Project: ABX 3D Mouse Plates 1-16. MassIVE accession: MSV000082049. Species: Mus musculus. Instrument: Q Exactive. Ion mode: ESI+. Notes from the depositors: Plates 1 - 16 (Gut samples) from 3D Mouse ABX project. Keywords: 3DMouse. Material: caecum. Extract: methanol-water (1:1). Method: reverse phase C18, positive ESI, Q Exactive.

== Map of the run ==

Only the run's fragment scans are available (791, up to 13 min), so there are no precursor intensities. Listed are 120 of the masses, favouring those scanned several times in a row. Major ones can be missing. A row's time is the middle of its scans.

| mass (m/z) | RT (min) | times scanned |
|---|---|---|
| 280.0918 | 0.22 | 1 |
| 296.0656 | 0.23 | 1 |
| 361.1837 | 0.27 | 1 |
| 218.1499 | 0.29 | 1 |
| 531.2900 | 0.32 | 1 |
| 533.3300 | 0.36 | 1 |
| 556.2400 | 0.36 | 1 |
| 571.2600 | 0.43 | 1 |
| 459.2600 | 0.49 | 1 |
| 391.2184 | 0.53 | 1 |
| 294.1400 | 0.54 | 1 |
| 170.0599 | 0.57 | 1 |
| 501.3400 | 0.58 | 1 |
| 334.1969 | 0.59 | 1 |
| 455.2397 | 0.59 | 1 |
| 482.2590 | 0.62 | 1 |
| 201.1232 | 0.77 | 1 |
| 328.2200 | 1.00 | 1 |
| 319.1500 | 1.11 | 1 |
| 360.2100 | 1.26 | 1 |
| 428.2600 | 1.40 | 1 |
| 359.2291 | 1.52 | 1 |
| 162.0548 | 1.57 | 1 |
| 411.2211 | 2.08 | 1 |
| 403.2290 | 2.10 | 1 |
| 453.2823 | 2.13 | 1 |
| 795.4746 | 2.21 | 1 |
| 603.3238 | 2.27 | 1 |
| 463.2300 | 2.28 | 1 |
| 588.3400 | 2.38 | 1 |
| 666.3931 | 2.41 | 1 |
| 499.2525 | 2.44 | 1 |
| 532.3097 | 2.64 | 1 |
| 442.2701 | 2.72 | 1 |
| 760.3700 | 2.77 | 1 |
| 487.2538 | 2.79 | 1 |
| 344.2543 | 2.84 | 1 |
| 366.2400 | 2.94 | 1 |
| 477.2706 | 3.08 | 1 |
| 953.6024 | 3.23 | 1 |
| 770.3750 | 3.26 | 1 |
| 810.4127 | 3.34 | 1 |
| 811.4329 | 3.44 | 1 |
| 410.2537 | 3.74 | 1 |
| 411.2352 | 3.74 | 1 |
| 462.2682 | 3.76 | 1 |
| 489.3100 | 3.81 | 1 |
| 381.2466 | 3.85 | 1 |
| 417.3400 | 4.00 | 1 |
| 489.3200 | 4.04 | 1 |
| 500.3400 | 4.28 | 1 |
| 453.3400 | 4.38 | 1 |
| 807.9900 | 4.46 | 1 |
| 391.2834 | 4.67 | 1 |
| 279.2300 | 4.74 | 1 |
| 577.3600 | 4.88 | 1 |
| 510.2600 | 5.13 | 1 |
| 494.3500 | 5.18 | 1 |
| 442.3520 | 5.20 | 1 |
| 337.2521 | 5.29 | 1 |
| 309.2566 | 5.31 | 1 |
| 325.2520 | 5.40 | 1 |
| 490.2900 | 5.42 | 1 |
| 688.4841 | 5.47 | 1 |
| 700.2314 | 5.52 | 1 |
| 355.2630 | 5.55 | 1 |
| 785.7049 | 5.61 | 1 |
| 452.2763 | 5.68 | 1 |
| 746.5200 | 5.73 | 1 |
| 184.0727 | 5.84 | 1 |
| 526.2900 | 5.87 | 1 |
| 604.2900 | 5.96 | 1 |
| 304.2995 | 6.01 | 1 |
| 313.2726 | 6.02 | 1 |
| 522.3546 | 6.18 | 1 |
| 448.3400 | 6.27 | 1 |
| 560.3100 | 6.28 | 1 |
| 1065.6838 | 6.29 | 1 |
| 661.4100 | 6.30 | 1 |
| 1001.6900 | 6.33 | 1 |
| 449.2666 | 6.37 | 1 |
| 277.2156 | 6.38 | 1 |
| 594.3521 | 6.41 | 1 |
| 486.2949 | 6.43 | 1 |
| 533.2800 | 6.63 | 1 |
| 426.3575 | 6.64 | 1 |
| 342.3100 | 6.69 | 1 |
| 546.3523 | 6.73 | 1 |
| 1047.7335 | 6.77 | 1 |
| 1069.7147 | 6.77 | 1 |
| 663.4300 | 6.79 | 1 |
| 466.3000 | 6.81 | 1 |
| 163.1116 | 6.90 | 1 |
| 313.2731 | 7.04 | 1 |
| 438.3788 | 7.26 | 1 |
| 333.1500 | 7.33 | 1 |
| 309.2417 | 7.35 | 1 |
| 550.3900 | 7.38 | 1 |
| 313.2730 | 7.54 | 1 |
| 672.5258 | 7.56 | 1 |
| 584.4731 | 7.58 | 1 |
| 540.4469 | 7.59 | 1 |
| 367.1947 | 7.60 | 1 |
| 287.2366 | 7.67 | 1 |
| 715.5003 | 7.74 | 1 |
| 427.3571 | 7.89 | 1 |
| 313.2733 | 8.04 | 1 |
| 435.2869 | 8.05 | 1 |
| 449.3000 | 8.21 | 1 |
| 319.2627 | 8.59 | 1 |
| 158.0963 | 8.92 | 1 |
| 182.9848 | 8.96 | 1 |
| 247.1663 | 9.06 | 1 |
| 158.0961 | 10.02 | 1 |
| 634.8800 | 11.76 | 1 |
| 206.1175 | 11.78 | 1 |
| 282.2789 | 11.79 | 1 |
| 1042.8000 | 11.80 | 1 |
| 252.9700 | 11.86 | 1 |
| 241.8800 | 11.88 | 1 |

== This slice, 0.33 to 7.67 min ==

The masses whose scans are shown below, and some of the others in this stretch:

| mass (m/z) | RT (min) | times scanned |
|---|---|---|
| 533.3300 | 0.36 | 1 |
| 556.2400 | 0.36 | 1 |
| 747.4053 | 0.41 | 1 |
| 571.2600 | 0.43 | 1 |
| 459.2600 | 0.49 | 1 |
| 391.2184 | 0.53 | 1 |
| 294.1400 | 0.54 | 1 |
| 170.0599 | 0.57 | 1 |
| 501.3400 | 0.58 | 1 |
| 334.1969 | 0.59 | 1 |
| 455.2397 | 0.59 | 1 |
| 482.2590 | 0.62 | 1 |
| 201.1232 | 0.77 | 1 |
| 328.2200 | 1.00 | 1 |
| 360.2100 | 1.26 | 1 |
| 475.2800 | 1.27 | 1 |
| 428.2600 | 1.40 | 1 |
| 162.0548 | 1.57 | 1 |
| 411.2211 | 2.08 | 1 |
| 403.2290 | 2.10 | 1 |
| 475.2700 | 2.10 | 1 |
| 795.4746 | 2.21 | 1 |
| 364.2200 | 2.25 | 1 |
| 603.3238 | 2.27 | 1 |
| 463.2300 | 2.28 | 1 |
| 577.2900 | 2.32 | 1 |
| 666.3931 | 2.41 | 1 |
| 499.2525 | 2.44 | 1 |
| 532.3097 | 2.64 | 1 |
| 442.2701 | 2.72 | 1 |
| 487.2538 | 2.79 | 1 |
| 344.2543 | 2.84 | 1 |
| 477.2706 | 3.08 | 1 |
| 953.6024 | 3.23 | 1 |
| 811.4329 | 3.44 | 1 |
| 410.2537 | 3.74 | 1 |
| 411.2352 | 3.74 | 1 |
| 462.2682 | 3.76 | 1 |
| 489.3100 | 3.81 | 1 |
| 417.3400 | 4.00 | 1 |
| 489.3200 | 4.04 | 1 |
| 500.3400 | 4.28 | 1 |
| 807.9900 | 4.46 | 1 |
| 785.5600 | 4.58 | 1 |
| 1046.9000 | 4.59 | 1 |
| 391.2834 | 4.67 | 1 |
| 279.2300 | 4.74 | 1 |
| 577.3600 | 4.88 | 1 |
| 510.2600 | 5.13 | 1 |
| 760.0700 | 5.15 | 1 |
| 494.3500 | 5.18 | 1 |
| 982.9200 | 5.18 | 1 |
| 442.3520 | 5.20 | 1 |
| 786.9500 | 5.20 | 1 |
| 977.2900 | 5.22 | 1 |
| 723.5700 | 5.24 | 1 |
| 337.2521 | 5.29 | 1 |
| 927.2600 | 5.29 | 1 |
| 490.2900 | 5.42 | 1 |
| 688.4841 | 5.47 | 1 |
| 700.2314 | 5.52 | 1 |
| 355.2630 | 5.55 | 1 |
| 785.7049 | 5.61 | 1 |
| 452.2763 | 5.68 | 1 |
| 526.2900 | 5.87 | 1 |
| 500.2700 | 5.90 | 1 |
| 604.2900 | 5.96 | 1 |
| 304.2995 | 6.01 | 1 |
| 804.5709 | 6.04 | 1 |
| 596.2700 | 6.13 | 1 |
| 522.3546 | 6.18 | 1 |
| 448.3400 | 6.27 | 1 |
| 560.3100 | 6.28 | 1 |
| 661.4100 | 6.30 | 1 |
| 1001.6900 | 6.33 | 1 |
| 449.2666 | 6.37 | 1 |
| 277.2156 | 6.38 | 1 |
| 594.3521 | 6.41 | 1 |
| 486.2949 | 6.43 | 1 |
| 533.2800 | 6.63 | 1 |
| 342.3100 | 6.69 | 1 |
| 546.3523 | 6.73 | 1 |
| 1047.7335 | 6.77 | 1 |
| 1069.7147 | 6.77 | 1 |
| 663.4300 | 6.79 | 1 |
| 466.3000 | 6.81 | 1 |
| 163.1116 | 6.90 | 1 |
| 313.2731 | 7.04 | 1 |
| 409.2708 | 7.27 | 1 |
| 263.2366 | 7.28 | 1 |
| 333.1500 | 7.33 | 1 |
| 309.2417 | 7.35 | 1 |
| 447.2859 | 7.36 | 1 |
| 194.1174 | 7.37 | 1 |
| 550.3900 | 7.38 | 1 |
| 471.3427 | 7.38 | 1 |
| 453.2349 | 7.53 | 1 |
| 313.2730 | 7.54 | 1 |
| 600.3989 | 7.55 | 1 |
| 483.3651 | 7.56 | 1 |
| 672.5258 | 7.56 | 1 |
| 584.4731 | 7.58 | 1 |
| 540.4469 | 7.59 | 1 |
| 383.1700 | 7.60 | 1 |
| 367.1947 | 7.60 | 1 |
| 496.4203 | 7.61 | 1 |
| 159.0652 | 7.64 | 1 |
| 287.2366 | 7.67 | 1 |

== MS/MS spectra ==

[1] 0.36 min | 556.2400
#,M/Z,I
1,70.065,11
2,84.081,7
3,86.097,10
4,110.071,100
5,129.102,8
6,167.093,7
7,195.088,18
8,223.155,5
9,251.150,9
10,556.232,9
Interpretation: Fragments with one fitting formula: 167.093 C7H11N4O+, 129.102 C6H13N2O+, 110.071 C5H8N3+, 86.097 C5H12N+, 84.081 C5H10N+, 70.065 C4H8N+. Possible markers: 110.071 (histidine immonium). Candidate ion formulas, none certain: C27H34N5O8+, score 0.11.

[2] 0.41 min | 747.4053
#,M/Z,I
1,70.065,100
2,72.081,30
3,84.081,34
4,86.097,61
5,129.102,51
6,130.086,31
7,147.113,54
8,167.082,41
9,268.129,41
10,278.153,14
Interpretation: Ion C32H59N8O10S+, likely [M+H]+ of C32H58N8O10S; structure open. Confidence 0.86.
Assigned peaks: 278.153: C11H24N3O3S+; 268.129: C12H18N3O4+; 147.113: C6H15N2O2+; 130.086: C6H12NO2+; 129.102: C6H13N2O+; 86.097: C5H12N+; 84.081: C5H10N+; 72.081: C4H10N+; 70.065: C4H8N+

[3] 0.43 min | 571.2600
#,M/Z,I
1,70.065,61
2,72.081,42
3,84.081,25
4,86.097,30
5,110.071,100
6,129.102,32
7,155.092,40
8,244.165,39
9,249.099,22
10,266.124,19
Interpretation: Fragments with one fitting formula: 155.092 C6H11N4O+, 129.102 C6H13N2O+, 110.071 C5H8N3+, 86.097 C5H12N+, 84.081 C5H10N+, 72.081 C4H10N+, 70.065 C4H8N+. Possible markers: 110.071 (histidine immonium), 86.097 (leucine or isoleucine immonium), 84.081 (lysine or pipecolate immonium). Candidate ion formulas, none certain: C25H39N4O11+, score 0.10.

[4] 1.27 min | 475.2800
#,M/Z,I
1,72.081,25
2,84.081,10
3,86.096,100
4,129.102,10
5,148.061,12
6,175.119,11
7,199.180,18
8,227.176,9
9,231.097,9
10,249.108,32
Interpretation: Candidate ion formulas, none certain: C26H39N2O6+, score 0.52. If C26H39N2O6+: peaks explained: 249.108 C9H17N2O6+, 231.097 C9H15N2O5+, 227.176 C12H23N2O2+, 199.180 C11H23N2O+, 148.061 C5H10NO4+, 129.102 C6H13N2O+, 86.096 C5H12N+, 84.081 C5H10N+, 72.081 C4H10N+.

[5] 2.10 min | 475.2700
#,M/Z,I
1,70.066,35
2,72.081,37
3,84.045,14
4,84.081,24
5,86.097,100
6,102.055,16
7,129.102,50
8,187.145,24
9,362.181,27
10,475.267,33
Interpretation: Fragments with one fitting formula: 129.102 C6H13N2O+, 102.055 C4H8NO2+, 86.097 C5H12N+, 84.081 C5H10N+, 84.045 C4H6NO+, 72.081 C4H10N+, 70.066 C4H8N+. Possible markers: 86.097 (leucine or isoleucine immonium), 84.081 (lysine or pipecolate immonium), 70.066 (proline immonium).

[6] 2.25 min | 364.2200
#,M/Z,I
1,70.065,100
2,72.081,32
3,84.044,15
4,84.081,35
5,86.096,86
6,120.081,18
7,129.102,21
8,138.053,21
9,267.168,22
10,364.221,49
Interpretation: Ion C17H31N3NaO4+, likely [M+Na]+ of C17H31N3O4; structure open. Confidence 0.88.
Assigned peaks: 364.221: C17H31N3NaO4+ precursor; 267.168: C12H24N2NaO3+ (loss of C5H7NO); 138.053: C5H9NNaO2+; 129.102: C6H13N2O+; 120.081: C8H10N+; 86.096: C5H12N+; 84.081: C5H10N+; 84.044: C4H6NO+; 72.081: C4H10N+; 70.065: C4H8N+

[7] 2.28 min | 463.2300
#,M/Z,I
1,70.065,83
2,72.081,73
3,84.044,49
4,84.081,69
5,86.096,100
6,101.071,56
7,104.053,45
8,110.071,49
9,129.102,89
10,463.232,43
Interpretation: Fragments with one fitting formula: 129.102 C6H13N2O+, 110.071 C5H8N3+, 101.071 C4H9N2O+, 86.096 C5H12N+, 84.081 C5H10N+, 84.044 C4H6NO+, 72.081 C4H10N+, 70.065 C4H8N+. Possible markers: 110.071 (histidine immonium), 86.096 (leucine or isoleucine immonium), 84.081 (lysine or pipecolate immonium). Candidate ion formulas, none certain: C21H31N6O6+, score 0.44.

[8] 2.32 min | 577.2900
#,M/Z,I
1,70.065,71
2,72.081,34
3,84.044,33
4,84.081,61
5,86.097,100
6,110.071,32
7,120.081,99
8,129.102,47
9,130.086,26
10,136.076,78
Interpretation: Fragments with one fitting formula: 136.076 C8H10NO+, 129.102 C6H13N2O+, 120.081 C8H10N+, 110.071 C5H8N3+, 86.097 C5H12N+, 84.081 C5H10N+, 84.044 C4H6NO+, 72.081 C4H10N+, 70.065 C4H8N+. Possible markers: 136.076 (tyrosine immonium), 120.081 (phenylalanine immonium), 110.071 (histidine immonium). Candidate ion formulas, none certain: C33H41N2O7+, score 0.27.

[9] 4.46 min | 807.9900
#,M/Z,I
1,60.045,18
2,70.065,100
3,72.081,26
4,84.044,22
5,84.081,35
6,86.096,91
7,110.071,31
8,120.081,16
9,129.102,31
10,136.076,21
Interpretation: Fragments with one fitting formula: 136.076 C8H10NO+, 129.102 C6H13N2O+, 120.081 C8H10N+, 110.071 C5H8N3+, 86.096 C5H12N+, 84.081 C5H10N+, 84.044 C4H6NO+, 72.081 C4H10N+, 70.065 C4H8N+, 60.045 C2H6NO+. Possible markers: 136.076 (tyrosine immonium), 120.081 (phenylalanine immonium), 110.071 (histidine immonium).

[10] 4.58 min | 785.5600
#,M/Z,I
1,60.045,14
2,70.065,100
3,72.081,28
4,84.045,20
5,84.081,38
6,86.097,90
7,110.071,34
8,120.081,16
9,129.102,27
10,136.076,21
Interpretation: Fragments with one fitting formula: 136.076 C8H10NO+, 129.102 C6H13N2O+, 120.081 C8H10N+, 110.071 C5H8N3+, 86.097 C5H12N+, 84.081 C5H10N+, 84.045 C4H6NO+, 72.081 C4H10N+, 70.065 C4H8N+, 60.045 C2H6NO+. Possible markers: 136.076 (tyrosine immonium), 120.081 (phenylalanine immonium), 110.071 (histidine immonium).

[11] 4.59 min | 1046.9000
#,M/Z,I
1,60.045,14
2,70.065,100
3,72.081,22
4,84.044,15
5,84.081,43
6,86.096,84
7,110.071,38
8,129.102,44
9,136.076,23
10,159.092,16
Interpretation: Fragments with one fitting formula: 159.092 C10H11N2+, 136.076 C8H10NO+, 129.102 C6H13N2O+, 110.071 C5H8N3+, 86.096 C5H12N+, 84.081 C5H10N+, 84.044 C4H6NO+, 72.081 C4H10N+, 70.065 C4H8N+, 60.045 C2H6NO+. Possible markers: 159.092 (tryptophan immonium), 136.076 (tyrosine immonium), 110.071 (histidine immonium).

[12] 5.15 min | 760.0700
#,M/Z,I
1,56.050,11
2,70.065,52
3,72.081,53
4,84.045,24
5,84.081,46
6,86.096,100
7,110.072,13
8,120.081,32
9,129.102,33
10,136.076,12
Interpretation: Fragments with one fitting formula: 136.076 C8H10NO+, 129.102 C6H13N2O+, 120.081 C8H10N+, 86.096 C5H12N+, 84.081 C5H10N+, 84.045 C4H6NO+, 72.081 C4H10N+, 70.065 C4H8N+, 56.050 C3H6N+. Possible markers: 120.081 (phenylalanine immonium), 86.096 (leucine or isoleucine immonium), 84.081 (lysine or pipecolate immonium).

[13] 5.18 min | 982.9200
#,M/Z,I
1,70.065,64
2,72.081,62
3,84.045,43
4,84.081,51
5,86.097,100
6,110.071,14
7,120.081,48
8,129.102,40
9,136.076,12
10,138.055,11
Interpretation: Fragments with one fitting formula: 138.055 C7H8NO2+, 136.076 C8H10NO+, 129.102 C6H13N2O+, 120.081 C8H10N+, 110.071 C5H8N3+, 86.097 C5H12N+, 84.081 C5H10N+, 84.045 C4H6NO+, 72.081 C4H10N+, 70.065 C4H8N+. Possible markers: 120.081 (phenylalanine immonium), 86.097 (leucine or isoleucine immonium), 84.081 (lysine or pipecolate immonium).

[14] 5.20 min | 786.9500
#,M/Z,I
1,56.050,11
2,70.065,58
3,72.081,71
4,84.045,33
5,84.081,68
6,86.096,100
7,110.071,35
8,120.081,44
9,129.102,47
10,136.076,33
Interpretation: Fragments with one fitting formula: 136.076 C8H10NO+, 129.102 C6H13N2O+, 120.081 C8H10N+, 110.071 C5H8N3+, 86.096 C5H12N+, 84.081 C5H10N+, 84.045 C4H6NO+, 72.081 C4H10N+, 70.065 C4H8N+, 56.050 C3H6N+. Possible markers: 136.076 (tyrosine immonium), 120.081 (phenylalanine immonium), 110.071 (histidine immonium).

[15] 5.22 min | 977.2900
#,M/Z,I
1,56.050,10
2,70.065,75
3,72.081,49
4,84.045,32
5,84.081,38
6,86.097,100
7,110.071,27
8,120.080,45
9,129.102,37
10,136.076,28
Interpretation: Fragments with one fitting formula: 136.076 C8H10NO+, 129.102 C6H13N2O+, 120.080 C8H10N+, 110.071 C5H8N3+, 86.097 C5H12N+, 84.081 C5H10N+, 84.045 C4H6NO+, 72.081 C4H10N+, 70.065 C4H8N+, 56.050 C3H6N+. Possible markers: 136.076 (tyrosine immonium), 120.080 (phenylalanine immonium), 110.071 (histidine immonium).

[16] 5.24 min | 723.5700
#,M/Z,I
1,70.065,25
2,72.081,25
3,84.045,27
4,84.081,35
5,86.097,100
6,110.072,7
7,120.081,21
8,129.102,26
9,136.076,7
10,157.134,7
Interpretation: Fragments with one fitting formula: 157.134 C8H17N2O+, 136.076 C8H10NO+, 129.102 C6H13N2O+, 120.081 C8H10N+, 86.097 C5H12N+, 84.081 C5H10N+, 84.045 C4H6NO+, 72.081 C4H10N+, 70.065 C4H8N+. Possible markers: 120.081 (phenylalanine immonium), 86.097 (leucine or isoleucine immonium), 84.081 (lysine or pipecolate immonium).

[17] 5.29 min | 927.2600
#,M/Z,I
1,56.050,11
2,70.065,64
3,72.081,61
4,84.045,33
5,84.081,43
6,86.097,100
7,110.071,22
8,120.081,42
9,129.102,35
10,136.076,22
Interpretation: Fragments with one fitting formula: 136.076 C8H10NO+, 129.102 C6H13N2O+, 120.081 C8H10N+, 110.071 C5H8N3+, 86.097 C5H12N+, 84.081 C5H10N+, 84.045 C4H6NO+, 72.081 C4H10N+, 70.065 C4H8N+, 56.050 C3H6N+. Possible markers: 136.076 (tyrosine immonium), 120.081 (phenylalanine immonium), 110.071 (histidine immonium).

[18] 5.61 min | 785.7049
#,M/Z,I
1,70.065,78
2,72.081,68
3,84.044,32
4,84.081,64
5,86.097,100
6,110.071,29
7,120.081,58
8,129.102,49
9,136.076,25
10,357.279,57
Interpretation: Fragments with one fitting formula: 136.076 C8H10NO+, 129.102 C6H13N2O+, 120.081 C8H10N+, 110.071 C5H8N3+, 86.097 C5H12N+, 84.081 C5H10N+, 84.044 C4H6NO+, 72.081 C4H10N+, 70.065 C4H8N+. Possible markers: 136.076 (tyrosine immonium), 120.081 (phenylalanine immonium), 110.071 (histidine immonium).

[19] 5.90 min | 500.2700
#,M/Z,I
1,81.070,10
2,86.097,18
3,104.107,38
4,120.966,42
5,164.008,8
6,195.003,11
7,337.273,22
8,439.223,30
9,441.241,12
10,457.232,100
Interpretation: Fragments with one fitting formula: 104.107 C5H14NO+, 86.097 C5H12N+, 81.070 C6H9+. Possible markers: 104.107 (choline), 86.097 (leucine or isoleucine immonium).

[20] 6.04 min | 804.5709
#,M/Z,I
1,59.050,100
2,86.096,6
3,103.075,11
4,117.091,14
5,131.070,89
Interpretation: Tentative composition C39H82NO15+. Confidence 0.69.
Assigned peaks: 131.070: C6H11O3+; 117.091: C6H13O2+; 103.075: C5H11O2+; 59.050: C3H7O+
Structure candidates for C39H78O15 [M+NH4]+, most likely first: 11% CC(O)COC(C)COC(C)COC(C)COC(C)COC(C)COC(C)COC(C)COC(C)COC(C)COC(C)COC(C)COC(C)C(=O)O (in silico); 6% CC(O)COC(C)COC(C)COC(C)COC(C)COC(C)COC(C)COC(C)COC(C)COC(C)COC(C)COC(C)COCCC(=O)O; 83% none of these

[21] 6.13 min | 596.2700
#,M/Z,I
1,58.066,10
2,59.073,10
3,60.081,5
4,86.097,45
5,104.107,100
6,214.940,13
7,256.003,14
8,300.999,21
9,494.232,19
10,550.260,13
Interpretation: Fragments with one fitting formula: 104.107 C5H14NO+, 86.097 C5H12N+, 58.066 C3H8N+. Possible markers: 104.107 (choline).

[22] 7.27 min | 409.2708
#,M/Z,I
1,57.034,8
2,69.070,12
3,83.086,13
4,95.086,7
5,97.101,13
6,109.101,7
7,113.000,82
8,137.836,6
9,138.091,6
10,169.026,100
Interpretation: Ion C20H42O6P+, likely [M+H]+ of C20H41O6P; structure open. Confidence 0.88.
Assigned peaks: 169.026: C4H10O5P+; 113.000: CH6O4P+; 109.101: C8H13+; 97.101: C7H13+; 95.086: C7H11+; 83.086: C6H11+; 69.070: C5H9+; 57.034: C3H5O+
Structure candidates for C20H41O6P [M+H]+, most likely first: 19% CCCCCCCCCCCCCCCC1OCC(COP(=O)(O)OC)O1 (in silico); 81% none of these

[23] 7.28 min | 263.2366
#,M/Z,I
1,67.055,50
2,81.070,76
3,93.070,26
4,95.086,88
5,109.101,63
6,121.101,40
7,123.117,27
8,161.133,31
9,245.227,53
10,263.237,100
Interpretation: The ion is C18H31O+. Confidence 1.00.
Assigned peaks: 263.237: C18H31O+ precursor; 245.227: C18H29+ (loss of H2O); 161.133: C12H17+ (loss of C6H14O); 123.117: C9H15+ (loss of C9H16O); 121.101: C9H13+ (loss of C9H18O); 109.101: C8H13+ (loss of C10H18O); 95.086: C7H11+ (loss of C11H20O); 93.070: C7H9+ (loss of C11H22O); 81.070: C6H9+ (loss of C12H22O); 67.055: C5H7+ (loss of C13H24O)

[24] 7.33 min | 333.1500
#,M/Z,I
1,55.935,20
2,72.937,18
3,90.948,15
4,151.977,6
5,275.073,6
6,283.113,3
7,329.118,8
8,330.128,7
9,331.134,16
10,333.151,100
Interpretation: Probably not a sample metabolite as such: iron adduct ion, FeC16H27N3O+. Confidence 0.64.

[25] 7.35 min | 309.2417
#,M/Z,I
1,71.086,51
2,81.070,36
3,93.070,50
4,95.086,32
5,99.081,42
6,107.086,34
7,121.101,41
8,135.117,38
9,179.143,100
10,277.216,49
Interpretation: Tentatively the lipid FA 18:3;O methyl ester (C19H32O3, [M+H]+). Confidence 0.64.
Assigned peaks: 277.216: C18H29O2+ (loss of CH4O); 179.143: C12H19O+ (loss of C7H14O2); 135.117: C10H15+ (loss of C9H18O3); 121.101: C9H13+ (loss of C10H20O3); 107.086: C8H11+; 99.081: C6H11O+; 95.086: C7H11+; 93.070: C7H9+; 81.070: C6H9+; 71.086: C5H11+

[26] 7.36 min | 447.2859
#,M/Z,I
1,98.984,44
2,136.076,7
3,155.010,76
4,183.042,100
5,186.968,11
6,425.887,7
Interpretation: Tentative composition C23H44O6P+. This ion alone may not settle the call. Confidence 0.60.
Assigned peaks: 183.042: C5H12O5P+; 155.010: C3H8O5P+; 98.984: H4O4P+

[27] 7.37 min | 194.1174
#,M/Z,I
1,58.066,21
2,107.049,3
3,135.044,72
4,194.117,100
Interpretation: Tentatively (4-carboxyphenyl)methyl-trimethylazanium, C[N+](C)(C)Cc1ccc(C(=O)O)cc1 (C11H16NO2, [M]+). Confidence 0.58.
Assigned peaks: 194.117: C11H16NO2+ precursor; 135.044: C8H7O2+ (loss of C3H9N); 107.049: C7H7O+ (loss of C4H9NO); 58.066: C3H8N+ (loss of C8H8O2)
Structure candidates for C11H16NO2 [M]+, most likely first: 58% (4-carboxyphenyl)methyl-trimethylazanium, C[N+](C)(C)Cc1ccc(C(=O)O)cc1; 6% (3-carboxyphenyl)methyl-trimethylazanium, C[N+](C)(C)Cc1cccc(C(=O)O)c1; 36% none of these

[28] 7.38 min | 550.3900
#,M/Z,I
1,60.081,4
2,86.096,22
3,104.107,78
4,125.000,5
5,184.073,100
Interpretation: Fragments with one fitting formula: 104.107 C5H14NO+, 86.096 C5H12N+. Possible markers: 104.107 (choline). Candidate ion formulas, none certain: C35H52NO4+, score 0.18.

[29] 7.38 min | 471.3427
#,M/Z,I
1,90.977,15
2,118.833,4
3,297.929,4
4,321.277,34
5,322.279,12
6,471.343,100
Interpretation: Tentative composition C28H48NaO4+. A better scan would help confirm this.

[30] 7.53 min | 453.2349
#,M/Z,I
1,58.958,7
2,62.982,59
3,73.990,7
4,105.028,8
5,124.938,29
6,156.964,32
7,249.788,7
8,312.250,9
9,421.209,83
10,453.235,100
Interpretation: Tentative composition C24H34N2NaO5+. This ion alone may not settle the call.

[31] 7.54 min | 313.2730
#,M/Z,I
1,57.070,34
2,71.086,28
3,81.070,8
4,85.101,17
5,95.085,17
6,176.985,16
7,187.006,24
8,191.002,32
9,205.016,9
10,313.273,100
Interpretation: Ion C19H37O3+, likely [M+H]+ of C19H36O3; structure open. Confidence 0.78.
Assigned peaks: 313.273: C19H37O3+ precursor; 95.085: C7H11+; 85.101: C6H13+; 81.070: C6H9+; 71.086: C5H11+; 57.070: C4H9+

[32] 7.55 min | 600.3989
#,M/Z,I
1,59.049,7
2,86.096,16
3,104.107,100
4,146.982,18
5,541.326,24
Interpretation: Ion C30H60NNaO7P+, likely [M+Na]+ of C30H60NO7P; structure open. Confidence 0.97. Likely class: Glycerophospholipids.
Assigned peaks: 541.326: C27H51NaO7P+ (loss of C3H9N); 146.982: C2H5NaO4P+; 104.107: C5H14NO+; 86.096: C5H12N+; 59.049: C3H7O+

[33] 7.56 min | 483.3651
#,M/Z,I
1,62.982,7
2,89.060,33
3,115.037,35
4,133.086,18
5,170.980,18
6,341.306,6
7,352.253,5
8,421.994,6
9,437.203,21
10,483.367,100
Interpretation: Ion C26H52NaO6+, likely [M+Na]+ of C26H52O6; structure open. A better scan would help confirm this. Confidence 0.76.
Assigned peaks: 483.367: C26H52NaO6+ precursor; 341.306: C21H41O3+ (loss of C5H11NaO3); 115.037: C3H8NaO3+

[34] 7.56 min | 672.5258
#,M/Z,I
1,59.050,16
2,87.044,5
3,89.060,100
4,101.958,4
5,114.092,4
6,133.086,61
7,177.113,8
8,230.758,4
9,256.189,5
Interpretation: Tentatively CCCCCCCCCCCCCCOCCOCCOCCOCCOCCOCCOCCOCCOCCOCCO or a related isomer (C34H70O11, [M+NH4]+). Confidence 0.53.
Assigned peaks: 177.113: C8H17O4+; 133.086: C6H13O3+; 89.060: C4H9O2+; 87.044: C4H7O2+; 59.050: C3H7O+

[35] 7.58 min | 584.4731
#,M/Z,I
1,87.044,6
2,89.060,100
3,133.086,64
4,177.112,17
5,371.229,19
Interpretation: Tentatively CCCCCCCCCCCCCCOCCOCCOCCOCCOCCOCCOCCOCCO or a related isomer (C30H62O9, [M+NH4]+). Confidence 0.60. Likely class: Organooxygen compounds.
Assigned peaks: 371.229: C16H35O9+; 177.112: C8H17O4+; 133.086: C6H13O3+; 89.060: C4H9O2+; 87.044: C4H7O2+

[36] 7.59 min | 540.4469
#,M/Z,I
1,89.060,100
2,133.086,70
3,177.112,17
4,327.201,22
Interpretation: Tentatively CCCCCCCCCCCCCCOCCOCCOCCOCCOCCOCCOCCO or a related isomer (C28H58O8, [M+NH4]+). Confidence 0.60. Likely class: Organooxygen compounds.
Assigned peaks: 327.201: C14H31O8+

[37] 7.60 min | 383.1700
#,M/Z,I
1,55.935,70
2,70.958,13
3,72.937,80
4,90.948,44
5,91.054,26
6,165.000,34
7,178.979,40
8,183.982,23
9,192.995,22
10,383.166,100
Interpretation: Probably not a sample metabolite as such: iron adduct ion, FeC13H33N3O6+. Confidence 0.82.

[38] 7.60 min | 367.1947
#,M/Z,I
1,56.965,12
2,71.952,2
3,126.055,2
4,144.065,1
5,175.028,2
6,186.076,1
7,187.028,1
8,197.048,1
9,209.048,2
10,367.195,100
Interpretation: Fragments with one fitting formula: 144.065 C6H10NO3+.

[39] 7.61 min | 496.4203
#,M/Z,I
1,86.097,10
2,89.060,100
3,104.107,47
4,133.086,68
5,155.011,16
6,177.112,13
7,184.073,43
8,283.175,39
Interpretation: Fragments with one fitting formula: 133.086 C6H13O3+, 104.107 C5H14NO+, 89.060 C4H9O2+, 86.097 C5H12N+. Possible markers: 133.086 (polyethylene glycol unit), 104.107 (choline), 89.060 (polyethylene glycol unit).

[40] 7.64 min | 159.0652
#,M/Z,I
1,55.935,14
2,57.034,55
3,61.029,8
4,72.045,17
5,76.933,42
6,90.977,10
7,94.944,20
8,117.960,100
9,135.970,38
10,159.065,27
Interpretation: Ion C7H11O4+, likely [M+H]+ of C7H10O4; structure open.

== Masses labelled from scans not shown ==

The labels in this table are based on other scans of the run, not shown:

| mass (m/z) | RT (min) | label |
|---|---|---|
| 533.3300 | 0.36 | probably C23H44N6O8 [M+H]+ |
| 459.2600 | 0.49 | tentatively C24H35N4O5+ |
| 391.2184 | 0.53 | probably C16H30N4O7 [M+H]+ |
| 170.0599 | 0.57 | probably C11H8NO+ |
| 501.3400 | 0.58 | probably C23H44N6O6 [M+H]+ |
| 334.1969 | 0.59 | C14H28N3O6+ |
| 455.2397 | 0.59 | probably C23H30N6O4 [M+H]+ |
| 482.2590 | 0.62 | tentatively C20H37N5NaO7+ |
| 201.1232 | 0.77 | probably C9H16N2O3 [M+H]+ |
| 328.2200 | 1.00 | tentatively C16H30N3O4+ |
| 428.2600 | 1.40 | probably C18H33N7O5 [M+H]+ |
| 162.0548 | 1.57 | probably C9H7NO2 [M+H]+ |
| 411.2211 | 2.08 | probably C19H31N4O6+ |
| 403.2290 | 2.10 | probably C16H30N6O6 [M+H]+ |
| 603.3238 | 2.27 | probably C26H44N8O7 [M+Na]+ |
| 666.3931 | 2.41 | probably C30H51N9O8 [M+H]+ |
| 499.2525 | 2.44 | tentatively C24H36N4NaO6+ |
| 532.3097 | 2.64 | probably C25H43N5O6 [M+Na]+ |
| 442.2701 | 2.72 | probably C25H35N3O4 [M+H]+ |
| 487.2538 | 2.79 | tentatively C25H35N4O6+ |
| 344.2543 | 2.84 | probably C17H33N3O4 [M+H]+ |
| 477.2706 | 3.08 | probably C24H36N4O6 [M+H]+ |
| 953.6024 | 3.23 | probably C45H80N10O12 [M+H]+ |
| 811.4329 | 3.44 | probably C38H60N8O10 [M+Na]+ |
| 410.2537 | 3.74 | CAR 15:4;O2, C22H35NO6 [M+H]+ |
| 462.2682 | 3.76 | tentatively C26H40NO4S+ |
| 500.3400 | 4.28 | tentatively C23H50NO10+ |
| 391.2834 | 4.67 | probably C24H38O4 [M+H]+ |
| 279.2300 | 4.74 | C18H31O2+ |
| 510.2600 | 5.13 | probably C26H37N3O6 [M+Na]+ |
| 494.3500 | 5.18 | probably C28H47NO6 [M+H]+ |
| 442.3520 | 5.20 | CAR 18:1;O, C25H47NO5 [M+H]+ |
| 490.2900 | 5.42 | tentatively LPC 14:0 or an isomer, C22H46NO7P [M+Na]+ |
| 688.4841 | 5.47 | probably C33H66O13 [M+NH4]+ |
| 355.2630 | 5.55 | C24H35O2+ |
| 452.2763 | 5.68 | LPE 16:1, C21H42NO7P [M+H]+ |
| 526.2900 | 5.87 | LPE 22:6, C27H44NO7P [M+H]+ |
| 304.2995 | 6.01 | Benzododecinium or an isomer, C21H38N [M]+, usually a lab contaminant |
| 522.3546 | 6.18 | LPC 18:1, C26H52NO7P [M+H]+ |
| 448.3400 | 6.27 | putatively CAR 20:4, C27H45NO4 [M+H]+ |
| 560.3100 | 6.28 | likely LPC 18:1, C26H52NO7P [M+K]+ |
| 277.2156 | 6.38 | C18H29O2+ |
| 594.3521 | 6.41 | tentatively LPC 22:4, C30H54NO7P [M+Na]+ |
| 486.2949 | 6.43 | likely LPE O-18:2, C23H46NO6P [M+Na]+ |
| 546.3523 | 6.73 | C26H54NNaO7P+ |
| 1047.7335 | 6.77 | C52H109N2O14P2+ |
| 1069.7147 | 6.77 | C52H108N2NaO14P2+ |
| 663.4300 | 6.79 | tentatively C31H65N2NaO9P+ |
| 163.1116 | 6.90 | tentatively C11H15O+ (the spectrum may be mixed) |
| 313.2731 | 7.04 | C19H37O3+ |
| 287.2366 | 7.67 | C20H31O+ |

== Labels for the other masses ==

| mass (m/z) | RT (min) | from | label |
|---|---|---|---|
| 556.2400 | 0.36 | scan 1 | not assigned |
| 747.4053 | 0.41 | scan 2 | probably C32H58N8O10S [M+H]+ |
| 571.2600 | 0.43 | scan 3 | not assigned |
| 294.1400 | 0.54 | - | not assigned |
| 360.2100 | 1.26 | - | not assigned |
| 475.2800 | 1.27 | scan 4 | not assigned |
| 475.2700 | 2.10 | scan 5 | not assigned |
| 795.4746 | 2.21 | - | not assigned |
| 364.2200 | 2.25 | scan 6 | probably C17H31N3O4 [M+Na]+ |
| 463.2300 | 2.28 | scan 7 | not assigned |
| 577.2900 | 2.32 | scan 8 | not assigned |
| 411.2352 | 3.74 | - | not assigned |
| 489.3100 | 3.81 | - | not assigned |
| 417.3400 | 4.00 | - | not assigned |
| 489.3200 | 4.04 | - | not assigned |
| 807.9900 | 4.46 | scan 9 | not assigned |
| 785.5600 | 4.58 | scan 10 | not assigned |
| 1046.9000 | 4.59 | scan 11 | not assigned |
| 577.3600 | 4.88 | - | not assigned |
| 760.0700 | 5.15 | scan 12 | not assigned |
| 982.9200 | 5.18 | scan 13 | not assigned |
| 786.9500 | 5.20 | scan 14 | not assigned |
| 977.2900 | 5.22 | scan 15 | not assigned |
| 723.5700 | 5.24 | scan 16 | not assigned |
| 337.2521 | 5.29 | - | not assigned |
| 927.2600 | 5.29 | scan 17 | not assigned |
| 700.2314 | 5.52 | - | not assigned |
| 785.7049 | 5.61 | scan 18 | not assigned |
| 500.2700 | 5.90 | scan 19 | not assigned |
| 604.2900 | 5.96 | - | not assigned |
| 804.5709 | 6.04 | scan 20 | tentatively C39H82NO15+ |
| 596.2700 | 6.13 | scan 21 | not assigned |
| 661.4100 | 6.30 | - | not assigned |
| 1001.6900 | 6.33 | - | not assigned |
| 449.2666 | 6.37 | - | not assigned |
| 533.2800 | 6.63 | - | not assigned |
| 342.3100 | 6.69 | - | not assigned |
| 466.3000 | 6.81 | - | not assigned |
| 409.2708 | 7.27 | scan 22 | probably C20H41O6P [M+H]+ |
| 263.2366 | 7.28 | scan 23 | C18H31O+ |
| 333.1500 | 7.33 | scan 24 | probably an iron adduct ion |
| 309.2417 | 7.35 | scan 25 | tentatively FA 18:3;O methyl ester, C19H32O3 [M+H]+ |
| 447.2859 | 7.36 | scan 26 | tentatively C23H44O6P+ |
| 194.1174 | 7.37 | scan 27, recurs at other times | tentatively (4-carboxyphenyl)methyl-trimethylazanium, C11H16NO2 [M]+, usually a lab contaminant (perhaps background, or a peak's tail) |
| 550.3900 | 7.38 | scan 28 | not assigned |
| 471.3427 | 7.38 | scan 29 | tentatively C28H48NaO4+ |
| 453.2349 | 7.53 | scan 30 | tentatively C24H34N2NaO5+ |
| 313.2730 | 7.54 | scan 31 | probably C19H36O3 [M+H]+ |
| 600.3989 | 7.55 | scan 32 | probably C30H60NO7P [M+Na]+ |
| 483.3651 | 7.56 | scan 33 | probably C26H52O6 [M+Na]+ |
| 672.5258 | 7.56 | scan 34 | tentatively CCCCCCCCCCCCCCOCCOCCOCCOCCOCCOCCOCCOCCOCCOCCO or an isomer, C34H70O11 [M+NH4]+, usually a lab contaminant |
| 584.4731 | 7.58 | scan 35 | tentatively CCCCCCCCCCCCCCOCCOCCOCCOCCOCCOCCOCCOCCO or an isomer, C30H62O9 [M+NH4]+, usually a lab contaminant |
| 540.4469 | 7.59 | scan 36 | tentatively CCCCCCCCCCCCCCOCCOCCOCCOCCOCCOCCOCCO or an isomer, C28H58O8 [M+NH4]+, usually a lab contaminant |
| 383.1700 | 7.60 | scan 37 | probably an iron adduct ion |
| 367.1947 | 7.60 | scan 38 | not assigned |
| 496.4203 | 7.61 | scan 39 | not assigned |
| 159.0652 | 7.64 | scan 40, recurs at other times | probably C7H10O4 [M+H]+ (perhaps background, or a peak's tail) |